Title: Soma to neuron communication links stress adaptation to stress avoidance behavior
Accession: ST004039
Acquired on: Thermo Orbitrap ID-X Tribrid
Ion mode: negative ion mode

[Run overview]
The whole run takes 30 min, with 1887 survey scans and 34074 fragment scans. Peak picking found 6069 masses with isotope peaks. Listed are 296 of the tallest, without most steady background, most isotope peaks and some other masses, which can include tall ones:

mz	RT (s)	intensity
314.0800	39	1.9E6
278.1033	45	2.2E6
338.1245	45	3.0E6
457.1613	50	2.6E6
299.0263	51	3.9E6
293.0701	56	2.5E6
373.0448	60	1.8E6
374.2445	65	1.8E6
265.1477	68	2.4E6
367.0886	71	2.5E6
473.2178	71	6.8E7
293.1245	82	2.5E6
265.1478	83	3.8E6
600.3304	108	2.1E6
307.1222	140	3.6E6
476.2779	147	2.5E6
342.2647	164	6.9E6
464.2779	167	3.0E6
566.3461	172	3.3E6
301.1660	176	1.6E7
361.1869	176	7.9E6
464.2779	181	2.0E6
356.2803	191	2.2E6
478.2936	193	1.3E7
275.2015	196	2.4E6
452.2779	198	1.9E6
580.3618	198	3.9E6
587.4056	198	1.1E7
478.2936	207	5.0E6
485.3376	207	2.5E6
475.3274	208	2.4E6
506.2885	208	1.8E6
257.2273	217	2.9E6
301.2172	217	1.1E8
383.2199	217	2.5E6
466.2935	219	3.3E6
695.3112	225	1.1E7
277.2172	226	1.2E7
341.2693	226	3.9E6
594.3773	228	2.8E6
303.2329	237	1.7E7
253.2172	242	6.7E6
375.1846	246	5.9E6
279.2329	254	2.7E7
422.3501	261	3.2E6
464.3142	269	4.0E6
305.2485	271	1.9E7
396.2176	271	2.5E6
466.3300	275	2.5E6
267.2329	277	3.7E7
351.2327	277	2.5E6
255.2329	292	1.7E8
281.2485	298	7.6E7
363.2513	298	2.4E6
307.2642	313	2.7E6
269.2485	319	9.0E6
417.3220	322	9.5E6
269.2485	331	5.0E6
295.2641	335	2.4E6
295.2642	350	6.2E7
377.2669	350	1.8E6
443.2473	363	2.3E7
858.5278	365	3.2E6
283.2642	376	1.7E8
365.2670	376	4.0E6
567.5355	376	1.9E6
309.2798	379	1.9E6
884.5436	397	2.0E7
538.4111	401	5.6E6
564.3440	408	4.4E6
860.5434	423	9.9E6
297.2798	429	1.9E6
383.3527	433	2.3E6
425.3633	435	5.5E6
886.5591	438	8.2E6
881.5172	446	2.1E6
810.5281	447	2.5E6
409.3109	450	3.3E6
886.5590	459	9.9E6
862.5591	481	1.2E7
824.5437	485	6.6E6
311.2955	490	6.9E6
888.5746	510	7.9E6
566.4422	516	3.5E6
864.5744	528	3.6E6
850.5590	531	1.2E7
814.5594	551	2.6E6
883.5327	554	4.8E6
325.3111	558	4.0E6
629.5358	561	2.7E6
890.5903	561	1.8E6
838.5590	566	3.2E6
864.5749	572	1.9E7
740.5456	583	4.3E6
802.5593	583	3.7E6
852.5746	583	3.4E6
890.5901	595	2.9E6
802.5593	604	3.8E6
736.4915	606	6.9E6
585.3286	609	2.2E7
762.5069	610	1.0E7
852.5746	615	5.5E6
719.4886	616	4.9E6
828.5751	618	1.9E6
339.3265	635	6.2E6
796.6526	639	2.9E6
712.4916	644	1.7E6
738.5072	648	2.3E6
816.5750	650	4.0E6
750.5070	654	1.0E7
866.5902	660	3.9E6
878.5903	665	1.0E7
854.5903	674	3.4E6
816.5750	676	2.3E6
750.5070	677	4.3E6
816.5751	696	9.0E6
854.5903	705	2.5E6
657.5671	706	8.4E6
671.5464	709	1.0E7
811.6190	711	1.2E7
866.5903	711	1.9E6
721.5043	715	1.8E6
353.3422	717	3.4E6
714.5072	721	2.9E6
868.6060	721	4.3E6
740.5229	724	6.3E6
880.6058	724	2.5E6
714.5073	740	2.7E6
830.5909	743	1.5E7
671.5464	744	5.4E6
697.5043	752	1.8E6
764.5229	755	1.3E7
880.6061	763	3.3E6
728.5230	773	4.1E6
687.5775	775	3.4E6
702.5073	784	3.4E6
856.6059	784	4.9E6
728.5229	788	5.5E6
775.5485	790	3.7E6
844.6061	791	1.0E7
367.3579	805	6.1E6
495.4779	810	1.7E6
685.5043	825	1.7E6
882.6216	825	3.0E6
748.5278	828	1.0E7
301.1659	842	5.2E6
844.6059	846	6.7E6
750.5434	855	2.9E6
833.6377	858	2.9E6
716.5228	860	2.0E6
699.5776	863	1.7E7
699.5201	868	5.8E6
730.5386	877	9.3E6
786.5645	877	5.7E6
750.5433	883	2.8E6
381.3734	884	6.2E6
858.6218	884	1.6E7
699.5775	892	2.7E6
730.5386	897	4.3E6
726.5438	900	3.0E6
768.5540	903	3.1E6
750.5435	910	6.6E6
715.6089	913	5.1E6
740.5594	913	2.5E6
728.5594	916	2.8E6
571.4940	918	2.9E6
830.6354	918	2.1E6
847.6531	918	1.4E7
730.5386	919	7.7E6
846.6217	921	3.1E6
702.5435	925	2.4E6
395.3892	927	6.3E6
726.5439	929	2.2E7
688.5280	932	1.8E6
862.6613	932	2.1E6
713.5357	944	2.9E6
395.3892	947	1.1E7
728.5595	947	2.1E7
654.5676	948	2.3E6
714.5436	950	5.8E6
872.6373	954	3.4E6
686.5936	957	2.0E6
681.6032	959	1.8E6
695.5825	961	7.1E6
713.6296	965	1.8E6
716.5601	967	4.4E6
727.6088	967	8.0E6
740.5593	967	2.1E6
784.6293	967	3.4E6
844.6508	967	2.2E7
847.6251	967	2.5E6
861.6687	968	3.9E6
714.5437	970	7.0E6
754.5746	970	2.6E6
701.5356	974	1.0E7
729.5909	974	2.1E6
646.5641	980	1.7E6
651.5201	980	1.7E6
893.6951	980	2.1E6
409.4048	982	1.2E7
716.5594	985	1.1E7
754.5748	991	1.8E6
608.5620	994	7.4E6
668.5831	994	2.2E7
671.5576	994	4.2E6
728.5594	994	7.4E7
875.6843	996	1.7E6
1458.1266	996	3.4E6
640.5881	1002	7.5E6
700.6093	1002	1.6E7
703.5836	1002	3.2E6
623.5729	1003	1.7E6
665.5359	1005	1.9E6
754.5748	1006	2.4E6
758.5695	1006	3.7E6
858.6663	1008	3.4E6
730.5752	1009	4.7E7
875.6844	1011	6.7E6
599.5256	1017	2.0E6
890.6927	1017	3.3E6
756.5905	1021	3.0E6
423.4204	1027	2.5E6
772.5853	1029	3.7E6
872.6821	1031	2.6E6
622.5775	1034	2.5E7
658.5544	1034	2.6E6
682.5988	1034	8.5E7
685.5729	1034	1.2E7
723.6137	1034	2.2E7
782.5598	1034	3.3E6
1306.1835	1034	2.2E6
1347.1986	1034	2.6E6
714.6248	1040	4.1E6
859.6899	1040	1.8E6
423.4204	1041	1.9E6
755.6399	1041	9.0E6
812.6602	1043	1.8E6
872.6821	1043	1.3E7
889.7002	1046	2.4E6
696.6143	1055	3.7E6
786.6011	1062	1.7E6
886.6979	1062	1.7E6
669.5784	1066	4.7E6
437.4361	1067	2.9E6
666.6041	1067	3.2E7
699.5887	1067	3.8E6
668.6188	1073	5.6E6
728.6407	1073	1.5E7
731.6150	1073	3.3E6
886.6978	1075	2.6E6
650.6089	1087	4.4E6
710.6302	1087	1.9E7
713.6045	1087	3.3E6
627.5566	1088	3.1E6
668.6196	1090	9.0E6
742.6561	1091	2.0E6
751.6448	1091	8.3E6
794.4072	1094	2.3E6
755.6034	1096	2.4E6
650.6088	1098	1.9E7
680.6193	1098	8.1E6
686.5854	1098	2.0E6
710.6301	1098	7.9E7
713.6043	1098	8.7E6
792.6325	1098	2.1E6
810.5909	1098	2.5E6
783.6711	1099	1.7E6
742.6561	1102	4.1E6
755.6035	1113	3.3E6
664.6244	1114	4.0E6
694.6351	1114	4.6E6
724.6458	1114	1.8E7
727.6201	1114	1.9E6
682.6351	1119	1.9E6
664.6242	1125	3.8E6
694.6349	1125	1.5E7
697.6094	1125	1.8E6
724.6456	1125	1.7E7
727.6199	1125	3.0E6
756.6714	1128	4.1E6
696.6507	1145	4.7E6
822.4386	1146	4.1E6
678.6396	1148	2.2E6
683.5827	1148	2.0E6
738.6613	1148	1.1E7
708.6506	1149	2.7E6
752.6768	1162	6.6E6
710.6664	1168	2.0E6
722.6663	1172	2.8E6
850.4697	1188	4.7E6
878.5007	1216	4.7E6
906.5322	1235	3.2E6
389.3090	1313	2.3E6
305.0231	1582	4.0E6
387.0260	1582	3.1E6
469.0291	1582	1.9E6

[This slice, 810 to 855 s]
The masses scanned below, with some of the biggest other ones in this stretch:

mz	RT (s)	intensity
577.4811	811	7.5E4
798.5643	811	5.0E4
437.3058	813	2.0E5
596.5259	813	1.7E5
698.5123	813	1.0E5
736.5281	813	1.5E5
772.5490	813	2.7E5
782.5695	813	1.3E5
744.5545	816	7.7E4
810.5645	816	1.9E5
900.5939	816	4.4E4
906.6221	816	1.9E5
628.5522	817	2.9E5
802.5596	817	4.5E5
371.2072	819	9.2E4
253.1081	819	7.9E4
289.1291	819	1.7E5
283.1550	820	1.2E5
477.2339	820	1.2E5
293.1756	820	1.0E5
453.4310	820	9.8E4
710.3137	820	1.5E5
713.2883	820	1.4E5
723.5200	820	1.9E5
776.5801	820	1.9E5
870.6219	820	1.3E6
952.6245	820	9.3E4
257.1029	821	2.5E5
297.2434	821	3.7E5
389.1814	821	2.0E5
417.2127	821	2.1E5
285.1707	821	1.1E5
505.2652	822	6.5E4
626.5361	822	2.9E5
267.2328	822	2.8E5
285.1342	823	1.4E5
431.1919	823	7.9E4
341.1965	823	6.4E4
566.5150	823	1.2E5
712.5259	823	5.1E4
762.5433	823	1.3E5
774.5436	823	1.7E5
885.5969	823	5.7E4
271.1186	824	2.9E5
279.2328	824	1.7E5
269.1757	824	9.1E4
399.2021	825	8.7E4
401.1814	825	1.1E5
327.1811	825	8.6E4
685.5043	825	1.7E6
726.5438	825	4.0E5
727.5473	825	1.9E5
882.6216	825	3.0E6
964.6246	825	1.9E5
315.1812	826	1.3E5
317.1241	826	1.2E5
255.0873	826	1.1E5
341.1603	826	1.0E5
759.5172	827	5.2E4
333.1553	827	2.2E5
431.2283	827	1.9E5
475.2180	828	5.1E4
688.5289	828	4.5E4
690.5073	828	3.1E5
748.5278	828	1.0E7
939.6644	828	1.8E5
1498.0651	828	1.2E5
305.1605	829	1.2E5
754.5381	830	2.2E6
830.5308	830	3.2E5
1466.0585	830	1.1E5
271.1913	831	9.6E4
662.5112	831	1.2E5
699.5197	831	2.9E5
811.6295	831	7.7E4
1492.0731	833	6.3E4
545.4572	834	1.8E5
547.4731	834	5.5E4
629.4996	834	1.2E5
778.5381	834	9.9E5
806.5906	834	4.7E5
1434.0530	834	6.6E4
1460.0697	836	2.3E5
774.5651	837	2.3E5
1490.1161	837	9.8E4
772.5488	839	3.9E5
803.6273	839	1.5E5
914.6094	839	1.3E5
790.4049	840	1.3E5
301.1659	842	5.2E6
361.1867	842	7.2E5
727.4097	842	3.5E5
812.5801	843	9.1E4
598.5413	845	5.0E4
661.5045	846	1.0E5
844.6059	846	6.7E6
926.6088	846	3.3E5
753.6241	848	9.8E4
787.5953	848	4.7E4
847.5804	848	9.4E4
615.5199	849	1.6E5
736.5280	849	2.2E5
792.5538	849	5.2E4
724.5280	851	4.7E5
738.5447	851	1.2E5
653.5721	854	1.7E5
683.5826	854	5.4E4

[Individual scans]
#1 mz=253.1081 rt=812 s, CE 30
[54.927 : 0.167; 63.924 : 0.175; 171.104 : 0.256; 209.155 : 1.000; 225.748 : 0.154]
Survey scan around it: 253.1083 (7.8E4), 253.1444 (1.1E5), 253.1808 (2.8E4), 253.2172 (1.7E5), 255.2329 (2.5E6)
Tentative composition C13H17O5-. Another ion of the same compound would help confirm this. The spectrum may be mixed.

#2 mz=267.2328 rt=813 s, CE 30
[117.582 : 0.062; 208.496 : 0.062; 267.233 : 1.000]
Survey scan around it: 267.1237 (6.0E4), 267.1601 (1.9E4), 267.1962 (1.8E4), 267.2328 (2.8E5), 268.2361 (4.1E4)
The ion is C17H31O2-. May be an in-source fragment.

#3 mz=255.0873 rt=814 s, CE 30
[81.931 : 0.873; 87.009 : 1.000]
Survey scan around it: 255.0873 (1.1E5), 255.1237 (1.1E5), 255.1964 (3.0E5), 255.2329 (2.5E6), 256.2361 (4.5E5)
The ion is C12H15O6-. This scan alone may not settle the call. The spectrum may be mixed.
Fragment ions:
- m/z 87.009 C3H3O3-

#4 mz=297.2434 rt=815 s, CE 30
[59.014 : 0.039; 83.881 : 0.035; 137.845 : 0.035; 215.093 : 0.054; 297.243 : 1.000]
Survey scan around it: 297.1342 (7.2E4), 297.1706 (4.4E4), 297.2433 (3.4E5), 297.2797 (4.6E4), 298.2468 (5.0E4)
Tentative composition C18H33O3-.

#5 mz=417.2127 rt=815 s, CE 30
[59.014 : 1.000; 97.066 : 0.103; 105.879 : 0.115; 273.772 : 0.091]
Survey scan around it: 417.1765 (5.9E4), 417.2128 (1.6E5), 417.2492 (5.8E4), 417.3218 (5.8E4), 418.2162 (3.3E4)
Tentative composition C20H33O9-. The spectrum may be mixed.
Fragment ions:
- m/z 59.014 C2H3O2-
- m/z 97.066 C6H9O-

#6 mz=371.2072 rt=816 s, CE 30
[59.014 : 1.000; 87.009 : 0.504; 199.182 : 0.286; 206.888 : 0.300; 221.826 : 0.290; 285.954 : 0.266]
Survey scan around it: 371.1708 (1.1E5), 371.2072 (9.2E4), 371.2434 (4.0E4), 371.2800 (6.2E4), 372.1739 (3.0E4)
Tentative composition C19H31O7-. The spectrum may be mixed.
Fragment ions:
- m/z 59.014 C2H3O2-
- m/z 87.009 C3H3O3-

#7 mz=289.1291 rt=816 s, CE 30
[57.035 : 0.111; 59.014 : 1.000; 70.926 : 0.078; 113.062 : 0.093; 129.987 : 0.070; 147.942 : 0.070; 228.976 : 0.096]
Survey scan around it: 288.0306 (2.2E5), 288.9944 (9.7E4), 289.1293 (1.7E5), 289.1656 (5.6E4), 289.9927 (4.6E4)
Tentative composition C13H21O7-. The spectrum may be mixed.
Fragment ions:
- m/z 57.035 C3H5O-
- m/z 59.014 C2H3O2-
- m/z 113.062 C6H9O2-

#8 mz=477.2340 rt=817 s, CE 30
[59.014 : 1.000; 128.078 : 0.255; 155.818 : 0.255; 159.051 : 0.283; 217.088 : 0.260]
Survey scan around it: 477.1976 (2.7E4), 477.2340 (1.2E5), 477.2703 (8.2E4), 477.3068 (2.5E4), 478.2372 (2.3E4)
Tentative composition C22H37O11-. This scan alone may not settle the call. The spectrum may be mixed.
Fragment ions:
- m/z 59.014 C2H3O2-
- m/z 217.088 C13H13O3-

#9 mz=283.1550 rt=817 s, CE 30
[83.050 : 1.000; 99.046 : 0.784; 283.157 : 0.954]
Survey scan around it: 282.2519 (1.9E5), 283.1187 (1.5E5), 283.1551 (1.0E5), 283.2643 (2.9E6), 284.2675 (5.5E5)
Tentative composition C15H23O5-. The spectrum may be mixed.
Fragment ions:
- m/z 83.050 C5H7O-
- m/z 99.046 C5H7O2-
- m/z 283.157 precursor

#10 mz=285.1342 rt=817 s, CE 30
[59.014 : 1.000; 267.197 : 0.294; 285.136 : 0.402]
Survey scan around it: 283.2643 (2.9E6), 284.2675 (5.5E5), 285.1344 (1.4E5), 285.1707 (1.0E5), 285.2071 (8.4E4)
Tentative composition C14H21O6-. This scan alone may not settle the call. The spectrum may be mixed.
Fragment ions:
- m/z 59.014 C2H3O2-
- m/z 285.136 precursor

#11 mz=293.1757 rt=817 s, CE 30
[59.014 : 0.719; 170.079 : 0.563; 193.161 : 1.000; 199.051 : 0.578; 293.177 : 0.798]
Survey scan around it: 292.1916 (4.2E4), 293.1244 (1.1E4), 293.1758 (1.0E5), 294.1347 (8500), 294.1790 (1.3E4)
Ion C17H25O4-, likely [M-H]- of C17H26O4; structure open. This scan alone may not settle the call.
Possible structures for C17H26O4 [M-H]- (probability):
- CC(C(=O)O)C(=O)OC1(C(C)C)C2CC3CC(C2)CC1C3, p=0.08
- CC(C(=O)O)C(=O)OC1(C(C)C)CC2CC1C1CCCC21, p=0.03
- something else, p=0.89
Fragment ions:
- m/z 59.014 C2H3O2-
- m/z 193.161 C13H21O-
- m/z 293.177 precursor

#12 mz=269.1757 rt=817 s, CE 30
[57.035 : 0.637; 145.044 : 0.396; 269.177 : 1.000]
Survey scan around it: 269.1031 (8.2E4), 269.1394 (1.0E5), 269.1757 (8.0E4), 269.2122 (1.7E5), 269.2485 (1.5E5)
The ion is C15H25O4-. This scan alone may not settle the call. The spectrum may be mixed.
Fragment ions:
- m/z 57.035 C3H5O-
- m/z 269.177 precursor

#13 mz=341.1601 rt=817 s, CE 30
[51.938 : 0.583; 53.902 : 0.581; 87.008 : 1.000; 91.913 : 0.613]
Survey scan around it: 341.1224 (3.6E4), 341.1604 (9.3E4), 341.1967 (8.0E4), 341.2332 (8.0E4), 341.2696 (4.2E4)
The ion is C17H25O7-. This scan alone may not settle the call. The spectrum may be mixed.

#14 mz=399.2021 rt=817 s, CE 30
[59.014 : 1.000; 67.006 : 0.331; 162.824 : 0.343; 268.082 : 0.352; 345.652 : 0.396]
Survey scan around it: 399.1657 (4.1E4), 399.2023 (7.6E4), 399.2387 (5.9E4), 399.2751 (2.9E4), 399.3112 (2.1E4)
The ion is C20H31O8-. This scan alone may not settle the call. Some main peaks are unassigned, so the spectrum may be mixed. The spectrum may be mixed.

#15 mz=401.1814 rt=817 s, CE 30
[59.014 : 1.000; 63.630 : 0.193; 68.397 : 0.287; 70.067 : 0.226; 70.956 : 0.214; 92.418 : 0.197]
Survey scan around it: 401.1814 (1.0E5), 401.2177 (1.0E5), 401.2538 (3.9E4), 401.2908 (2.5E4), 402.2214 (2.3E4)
Tentative composition C19H29O9-. Some main peaks are unassigned, so the spectrum may be mixed. The spectrum may be mixed.

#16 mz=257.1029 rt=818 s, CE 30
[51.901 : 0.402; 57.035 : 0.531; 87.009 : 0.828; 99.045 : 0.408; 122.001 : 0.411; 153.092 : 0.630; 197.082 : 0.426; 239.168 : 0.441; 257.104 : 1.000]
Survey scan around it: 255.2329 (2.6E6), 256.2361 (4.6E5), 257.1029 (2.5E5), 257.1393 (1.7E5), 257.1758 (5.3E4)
Tentative composition C12H17O6-. The spectrum may be mixed.
Fragment ions:
- m/z 57.035 C3H5O-
- m/z 87.009 C3H3O3-
- m/z 99.045 C5H7O2-
- m/z 153.092 C9H13O2-
- m/z 197.082 C10H13O4-
- m/z 257.104 precursor

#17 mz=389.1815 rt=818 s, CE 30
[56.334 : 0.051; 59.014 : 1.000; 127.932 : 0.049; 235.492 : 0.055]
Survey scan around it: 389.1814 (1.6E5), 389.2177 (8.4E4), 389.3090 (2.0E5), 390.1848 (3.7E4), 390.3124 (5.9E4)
The ion is C18H29O9-. This scan alone may not settle the call. The spectrum may be mixed.
Fragment ions:
- m/z 59.014 C2H3O2-

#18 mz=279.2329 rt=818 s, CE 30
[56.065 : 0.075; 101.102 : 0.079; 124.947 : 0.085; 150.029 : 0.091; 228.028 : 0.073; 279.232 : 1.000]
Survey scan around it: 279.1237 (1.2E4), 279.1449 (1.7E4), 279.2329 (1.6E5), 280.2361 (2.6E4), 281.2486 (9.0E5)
Tentative composition C18H31O2-. May be an in-source fragment.

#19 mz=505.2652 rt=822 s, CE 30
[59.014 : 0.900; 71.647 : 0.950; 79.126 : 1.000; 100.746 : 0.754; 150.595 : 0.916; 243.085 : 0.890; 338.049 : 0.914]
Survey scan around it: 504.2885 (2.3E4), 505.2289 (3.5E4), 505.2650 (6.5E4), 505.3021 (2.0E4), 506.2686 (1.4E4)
Tentative composition C24H41O11-. Another ion of the same compound would help confirm this. Some main peaks are unassigned, so the spectrum may be mixed.

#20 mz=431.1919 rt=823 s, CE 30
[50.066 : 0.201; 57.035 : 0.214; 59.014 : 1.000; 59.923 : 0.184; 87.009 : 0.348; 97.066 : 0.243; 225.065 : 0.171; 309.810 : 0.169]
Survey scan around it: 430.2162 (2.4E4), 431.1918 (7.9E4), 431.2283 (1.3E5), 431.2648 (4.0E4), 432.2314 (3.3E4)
Tentative composition C20H31O10-. The spectrum may be mixed.
Fragment ions:
- m/z 57.035 C3H5O-
- m/z 59.014 C2H3O2-
- m/z 87.009 C3H3O3-
- m/z 97.066 C6H9O-

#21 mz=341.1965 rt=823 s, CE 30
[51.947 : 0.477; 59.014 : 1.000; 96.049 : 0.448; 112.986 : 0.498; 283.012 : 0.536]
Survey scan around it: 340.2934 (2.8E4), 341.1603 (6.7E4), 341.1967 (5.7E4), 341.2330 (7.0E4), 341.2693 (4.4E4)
Tentative composition C18H29O6-. The spectrum may be mixed.

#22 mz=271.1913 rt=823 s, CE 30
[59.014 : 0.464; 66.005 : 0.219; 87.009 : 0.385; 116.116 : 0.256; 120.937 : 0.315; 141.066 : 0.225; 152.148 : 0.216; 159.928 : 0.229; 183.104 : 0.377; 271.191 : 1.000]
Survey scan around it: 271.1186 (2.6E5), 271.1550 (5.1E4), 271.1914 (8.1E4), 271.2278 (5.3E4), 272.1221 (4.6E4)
Tentative composition C15H27O4-. The spectrum may be mixed.

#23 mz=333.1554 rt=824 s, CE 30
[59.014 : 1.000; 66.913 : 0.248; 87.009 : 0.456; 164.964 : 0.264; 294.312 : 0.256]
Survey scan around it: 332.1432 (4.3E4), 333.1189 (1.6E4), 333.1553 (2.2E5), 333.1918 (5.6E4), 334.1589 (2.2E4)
Tentative composition C15H25O8-.
Fragment ions:
- m/z 59.014 C2H3O2-
- m/z 87.009 C3H3O3-

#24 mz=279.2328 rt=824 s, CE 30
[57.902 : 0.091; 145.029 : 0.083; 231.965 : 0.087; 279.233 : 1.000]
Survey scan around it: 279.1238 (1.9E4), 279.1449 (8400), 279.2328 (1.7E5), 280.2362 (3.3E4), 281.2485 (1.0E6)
Tentative composition C18H31O2-. Another ion of the same compound would help confirm this.

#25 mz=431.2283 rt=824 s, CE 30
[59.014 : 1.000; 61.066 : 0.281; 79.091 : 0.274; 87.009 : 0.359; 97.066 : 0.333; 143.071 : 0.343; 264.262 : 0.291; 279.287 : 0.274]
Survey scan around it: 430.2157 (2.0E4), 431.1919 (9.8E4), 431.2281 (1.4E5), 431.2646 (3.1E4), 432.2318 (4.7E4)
Tentative composition C21H35O9-. The spectrum may be mixed.
Fragment ions:
- m/z 59.014 C2H3O2-
- m/z 61.066 C3H9O-
- m/z 87.009 C3H3O3-
- m/z 97.066 C6H9O-
- m/z 143.071 C7H11O3-

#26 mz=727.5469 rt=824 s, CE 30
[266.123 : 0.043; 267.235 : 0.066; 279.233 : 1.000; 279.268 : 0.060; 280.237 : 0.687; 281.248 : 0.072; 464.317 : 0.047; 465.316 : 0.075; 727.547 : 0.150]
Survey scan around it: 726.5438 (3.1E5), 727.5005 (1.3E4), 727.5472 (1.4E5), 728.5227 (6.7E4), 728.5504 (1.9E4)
Tentatively the lipid PE O-36:3 (C41H78NO7P, [M-H]-). What was isolated is the M+1 isotope of that ion.

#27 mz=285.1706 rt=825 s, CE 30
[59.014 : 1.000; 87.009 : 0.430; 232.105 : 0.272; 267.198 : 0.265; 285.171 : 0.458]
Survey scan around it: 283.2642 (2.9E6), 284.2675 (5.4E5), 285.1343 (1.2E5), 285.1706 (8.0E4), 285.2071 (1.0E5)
Tentative composition C15H25O5-. The spectrum may be mixed.
Fragment ions:
- m/z 59.014 C2H3O2-
- m/z 87.009 C3H3O3-
- m/z 285.171 precursor

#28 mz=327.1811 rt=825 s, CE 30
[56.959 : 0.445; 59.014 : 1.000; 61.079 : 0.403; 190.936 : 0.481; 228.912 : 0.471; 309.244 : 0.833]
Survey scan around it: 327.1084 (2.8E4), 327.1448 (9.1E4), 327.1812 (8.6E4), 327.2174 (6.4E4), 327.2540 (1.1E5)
Tentative composition C17H27O6-. This scan alone may not settle the call. The spectrum may be mixed.

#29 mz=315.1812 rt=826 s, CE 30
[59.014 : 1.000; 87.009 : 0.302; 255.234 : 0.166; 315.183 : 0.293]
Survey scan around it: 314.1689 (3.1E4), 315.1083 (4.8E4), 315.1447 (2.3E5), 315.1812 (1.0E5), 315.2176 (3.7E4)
Tentative composition C16H27O6-. The spectrum may be mixed.
Fragment ions:
- m/z 59.014 C2H3O2-
- m/z 87.009 C3H3O3-
- m/z 315.183 precursor

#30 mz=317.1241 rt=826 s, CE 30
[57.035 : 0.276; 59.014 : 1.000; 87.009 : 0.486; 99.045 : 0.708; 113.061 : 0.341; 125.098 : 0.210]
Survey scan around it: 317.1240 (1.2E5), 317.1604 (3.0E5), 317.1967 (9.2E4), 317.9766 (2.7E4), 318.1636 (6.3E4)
Tentative composition C14H21O8-. The spectrum may be mixed.
Fragment ions:
- m/z 57.035 C3H5O-
- m/z 59.014 C2H3O2-
- m/z 87.009 C3H3O3-
- m/z 99.045 C5H7O2-
- m/z 113.061 C6H9O2-

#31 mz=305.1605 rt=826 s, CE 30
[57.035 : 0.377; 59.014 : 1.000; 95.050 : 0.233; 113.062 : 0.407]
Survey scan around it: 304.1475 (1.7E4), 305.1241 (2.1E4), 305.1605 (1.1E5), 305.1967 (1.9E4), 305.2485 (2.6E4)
Tentative composition C14H25O7-.
Fragment ions:
- m/z 57.035 C3H5O-
- m/z 59.014 C2H3O2-
- m/z 95.050 C6H7O-
- m/z 113.062 C6H9O2-

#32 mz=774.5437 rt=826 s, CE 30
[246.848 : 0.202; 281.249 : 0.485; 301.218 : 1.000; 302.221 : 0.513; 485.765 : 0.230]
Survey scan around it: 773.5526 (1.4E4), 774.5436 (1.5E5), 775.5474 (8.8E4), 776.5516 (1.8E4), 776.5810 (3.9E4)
Tentatively the lipid PE O-40:7 (C45H78NO7P, [M-H]-). This scan alone may not settle the call.
Fragment ions:
- m/z 281.249 C18H33O2-

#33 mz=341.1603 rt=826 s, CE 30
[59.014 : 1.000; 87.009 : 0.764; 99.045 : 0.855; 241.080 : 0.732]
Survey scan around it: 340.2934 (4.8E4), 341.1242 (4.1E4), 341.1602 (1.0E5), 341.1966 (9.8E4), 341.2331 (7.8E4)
Tentative composition C17H25O7-. The spectrum may be mixed.
Fragment ions:
- m/z 59.014 C2H3O2-
- m/z 87.009 C3H3O3-
- m/z 99.045 C5H7O2-

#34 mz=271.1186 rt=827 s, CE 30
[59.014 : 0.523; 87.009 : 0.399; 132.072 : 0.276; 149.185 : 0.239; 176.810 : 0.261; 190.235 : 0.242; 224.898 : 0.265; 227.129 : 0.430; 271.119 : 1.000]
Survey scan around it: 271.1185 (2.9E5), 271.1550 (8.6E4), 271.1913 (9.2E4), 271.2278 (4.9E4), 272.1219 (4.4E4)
The ion is C13H19O6-. This scan alone may not settle the call.
Fragment ions:
- m/z 59.014 C2H3O2-
- m/z 87.009 C3H3O3-
- m/z 227.129 C12H19O4-
- m/z 271.119 precursor

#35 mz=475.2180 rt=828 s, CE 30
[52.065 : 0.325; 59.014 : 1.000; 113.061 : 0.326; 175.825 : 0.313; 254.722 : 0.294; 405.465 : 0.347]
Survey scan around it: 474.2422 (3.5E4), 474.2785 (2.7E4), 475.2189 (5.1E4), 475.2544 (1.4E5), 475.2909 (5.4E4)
Tentative composition C22H35O11-. Another ion of the same compound would help confirm this. The spectrum may be mixed.
Fragment ions:
- m/z 59.014 C2H3O2-
- m/z 113.061 C6H9O2-

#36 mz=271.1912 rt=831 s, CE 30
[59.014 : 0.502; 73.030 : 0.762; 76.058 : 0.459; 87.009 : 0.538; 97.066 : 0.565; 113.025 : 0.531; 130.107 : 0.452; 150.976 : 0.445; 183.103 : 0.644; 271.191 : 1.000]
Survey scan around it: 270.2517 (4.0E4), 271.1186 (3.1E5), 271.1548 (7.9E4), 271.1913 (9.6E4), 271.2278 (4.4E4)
Tentative composition C15H27O4-. The spectrum may be mixed.
Fragment ions:
- m/z 59.014 C2H3O2-
- m/z 73.030 C3H5O2-
- m/z 87.009 C3H3O3-
- m/z 97.066 C6H9O-
- m/z 113.025 C5H5O3-
- m/z 183.103 C10H15O3-
- m/z 271.191 precursor

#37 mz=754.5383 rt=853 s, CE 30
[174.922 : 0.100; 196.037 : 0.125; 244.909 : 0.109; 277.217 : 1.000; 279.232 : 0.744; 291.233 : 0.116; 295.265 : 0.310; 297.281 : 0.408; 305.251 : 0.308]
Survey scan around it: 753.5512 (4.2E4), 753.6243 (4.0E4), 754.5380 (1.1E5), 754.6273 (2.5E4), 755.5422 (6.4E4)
phosphatidylethanolamine; PE 37:3; C42H78NO8P; [M-H]-. Only the total of carbons and double bonds is known.
Fragment ions:
- m/z 277.217 C18H29O2-
- m/z 279.232 C18H31O2-
- m/z 291.233 C19H31O2-
- m/z 295.265 C19H35O2-

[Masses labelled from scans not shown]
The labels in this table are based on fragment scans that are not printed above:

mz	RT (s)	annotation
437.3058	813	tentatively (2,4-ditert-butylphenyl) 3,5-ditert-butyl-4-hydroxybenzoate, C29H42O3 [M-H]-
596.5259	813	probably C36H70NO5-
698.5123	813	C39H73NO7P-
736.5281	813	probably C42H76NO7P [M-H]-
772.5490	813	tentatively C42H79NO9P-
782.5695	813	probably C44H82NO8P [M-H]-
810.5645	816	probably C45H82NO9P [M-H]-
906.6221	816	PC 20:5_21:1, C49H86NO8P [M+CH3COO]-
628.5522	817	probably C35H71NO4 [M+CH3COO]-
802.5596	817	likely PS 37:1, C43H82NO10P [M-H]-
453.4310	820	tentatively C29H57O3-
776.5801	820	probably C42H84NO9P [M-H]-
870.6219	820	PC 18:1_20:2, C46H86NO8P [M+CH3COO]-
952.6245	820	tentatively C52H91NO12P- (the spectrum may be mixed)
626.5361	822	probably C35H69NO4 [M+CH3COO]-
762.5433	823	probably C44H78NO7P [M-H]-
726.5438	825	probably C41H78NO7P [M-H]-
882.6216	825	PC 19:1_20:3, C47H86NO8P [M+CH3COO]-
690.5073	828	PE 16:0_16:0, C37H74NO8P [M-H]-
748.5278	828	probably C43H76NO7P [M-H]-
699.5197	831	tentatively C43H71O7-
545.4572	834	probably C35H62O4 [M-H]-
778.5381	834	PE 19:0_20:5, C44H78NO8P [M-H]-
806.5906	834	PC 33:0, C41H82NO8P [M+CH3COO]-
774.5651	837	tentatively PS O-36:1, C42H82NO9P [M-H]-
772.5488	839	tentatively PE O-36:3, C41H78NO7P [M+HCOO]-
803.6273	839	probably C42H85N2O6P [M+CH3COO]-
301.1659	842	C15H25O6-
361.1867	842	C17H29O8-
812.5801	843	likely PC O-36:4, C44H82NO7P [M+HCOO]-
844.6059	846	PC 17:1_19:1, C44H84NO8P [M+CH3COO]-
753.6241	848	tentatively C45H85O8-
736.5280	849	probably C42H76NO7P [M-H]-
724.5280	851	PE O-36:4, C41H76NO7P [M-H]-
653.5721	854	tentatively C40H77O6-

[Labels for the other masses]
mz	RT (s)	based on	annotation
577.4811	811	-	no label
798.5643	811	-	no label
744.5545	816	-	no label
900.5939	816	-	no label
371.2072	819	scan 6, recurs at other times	tentatively C19H31O7- (the spectrum may be mixed) (perhaps background, or a peak's tail)
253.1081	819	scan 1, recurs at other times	tentatively C13H17O5- (the spectrum may be mixed) (perhaps background, or a peak's tail)
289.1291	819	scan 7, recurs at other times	tentatively C13H21O7- (the spectrum may be mixed) (perhaps background, or a peak's tail)
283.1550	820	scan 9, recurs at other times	tentatively C15H23O5- (the spectrum may be mixed) (perhaps background, or a peak's tail)
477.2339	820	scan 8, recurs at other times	tentatively C22H37O11- (the spectrum may be mixed) (perhaps background, or a peak's tail)
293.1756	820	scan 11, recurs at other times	probably C17H26O4 [M-H]- (perhaps background, or a peak's tail)
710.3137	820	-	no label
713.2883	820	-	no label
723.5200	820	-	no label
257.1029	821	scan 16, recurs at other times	tentatively C12H17O6- (the spectrum may be mixed) (perhaps background, or a peak's tail)
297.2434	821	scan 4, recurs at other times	tentatively C18H33O3- (perhaps background, or a peak's tail)
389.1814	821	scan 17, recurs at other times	probably C18H29O9- (the spectrum may be mixed) (perhaps background, or a peak's tail)
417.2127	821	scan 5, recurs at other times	tentatively C20H33O9- (the spectrum may be mixed) (perhaps background, or a peak's tail)
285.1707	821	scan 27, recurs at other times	tentatively C15H25O5- (the spectrum may be mixed) (perhaps background, or a peak's tail)
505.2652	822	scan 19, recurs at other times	tentatively C24H41O11- (the spectrum may be mixed) (perhaps background, or a peak's tail)
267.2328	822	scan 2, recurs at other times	probably C17H31O2- (perhaps background, or a peak's tail)
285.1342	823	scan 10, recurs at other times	tentatively C14H21O6- (the spectrum may be mixed) (perhaps background, or a peak's tail)
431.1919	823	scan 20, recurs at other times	tentatively C20H31O10- (the spectrum may be mixed) (perhaps background, or a peak's tail)
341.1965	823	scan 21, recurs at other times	tentatively C18H29O6- (the spectrum may be mixed) (perhaps background, or a peak's tail)
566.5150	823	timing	probably [M-H]- of the molecule that gives 626.5361 (C35H69NO4)
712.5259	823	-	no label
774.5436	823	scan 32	tentatively PE O-40:7, C45H78NO7P [M-H]-
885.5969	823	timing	probably [M+NO3]- of the molecule that gives 882.6216 (PC 19:1_20:3)
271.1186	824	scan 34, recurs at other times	probably C13H19O6- (perhaps background, or a peak's tail)
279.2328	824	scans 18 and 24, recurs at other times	tentatively C18H31O2- (perhaps background, or a peak's tail)
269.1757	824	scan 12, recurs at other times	probably C15H25O4- (the spectrum may be mixed) (perhaps background, or a peak's tail)
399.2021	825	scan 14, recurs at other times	probably C20H31O8- (the spectrum may be mixed) (perhaps background, or a peak's tail)
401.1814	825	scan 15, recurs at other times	tentatively C19H29O9- (the spectrum may be mixed) (perhaps background, or a peak's tail)
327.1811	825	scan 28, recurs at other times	tentatively C17H27O6- (the spectrum may be mixed) (perhaps background, or a peak's tail)
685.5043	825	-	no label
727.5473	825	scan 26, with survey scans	probably an isotope peak of 726.5438
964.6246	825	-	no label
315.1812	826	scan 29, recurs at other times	tentatively C16H27O6- (the spectrum may be mixed) (perhaps background, or a peak's tail)
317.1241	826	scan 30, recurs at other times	tentatively C14H21O8- (the spectrum may be mixed) (perhaps background, or a peak's tail)
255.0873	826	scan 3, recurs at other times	probably C12H15O6- (the spectrum may be mixed) (perhaps background, or a peak's tail)
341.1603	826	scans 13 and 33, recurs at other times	probably C17H25O7- (the spectrum may be mixed) (perhaps background, or a peak's tail)
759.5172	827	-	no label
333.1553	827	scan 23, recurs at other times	tentatively C15H25O8- (perhaps background, or a peak's tail)
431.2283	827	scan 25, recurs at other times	tentatively C21H35O9- (the spectrum may be mixed) (perhaps background, or a peak's tail)
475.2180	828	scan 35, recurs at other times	tentatively C22H35O11- (the spectrum may be mixed) (perhaps background, or a peak's tail)
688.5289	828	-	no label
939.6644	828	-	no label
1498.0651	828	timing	probably [2M-H]- of the molecule that gives 748.5278 (C43H76NO7P)
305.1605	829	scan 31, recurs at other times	tentatively C14H25O7- (perhaps background, or a peak's tail)
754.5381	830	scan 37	PE 37:3, C42H78NO8P [M-H]-
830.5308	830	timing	probably [M-H+CH3COONa]- of the molecule that gives 748.5278 (C43H76NO7P)
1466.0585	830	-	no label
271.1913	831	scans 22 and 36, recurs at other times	tentatively C15H27O4- (the spectrum may be mixed) (perhaps background, or a peak's tail)
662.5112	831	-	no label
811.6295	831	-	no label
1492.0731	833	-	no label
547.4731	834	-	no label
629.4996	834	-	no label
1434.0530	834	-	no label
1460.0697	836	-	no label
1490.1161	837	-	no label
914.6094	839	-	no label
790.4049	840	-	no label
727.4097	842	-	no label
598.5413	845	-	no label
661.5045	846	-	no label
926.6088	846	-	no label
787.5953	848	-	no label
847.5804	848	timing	probably [M+NO3]- of the molecule that gives 844.6059 (PC 17:1_19:1)
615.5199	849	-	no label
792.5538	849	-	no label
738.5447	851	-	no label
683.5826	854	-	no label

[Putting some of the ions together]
- At 822 s, 2 masses probably come from one molecule, C35H69NO4: 626.5361 [M+CH3COO]- and 566.5150 [M-H]-.
- At 825 s, 2 masses probably come from one molecule, PC 19:1_20:3 (C47H86NO8P): 882.6216 [M+CH3COO]- and 885.5969 [M+NO3]-.
- At 828 s, 3 masses probably come from one molecule, C43H76NO7P: 748.5278 [M-H]-, 830.5308 [M-H+CH3COONa]- and 1498.0651 [2M-H]-.
- At 846 s, 2 masses probably come from one molecule, PC 17:1_19:1 (C44H84NO8P): 844.6059 [M+CH3COO]- and 847.5804 [M+NO3]-.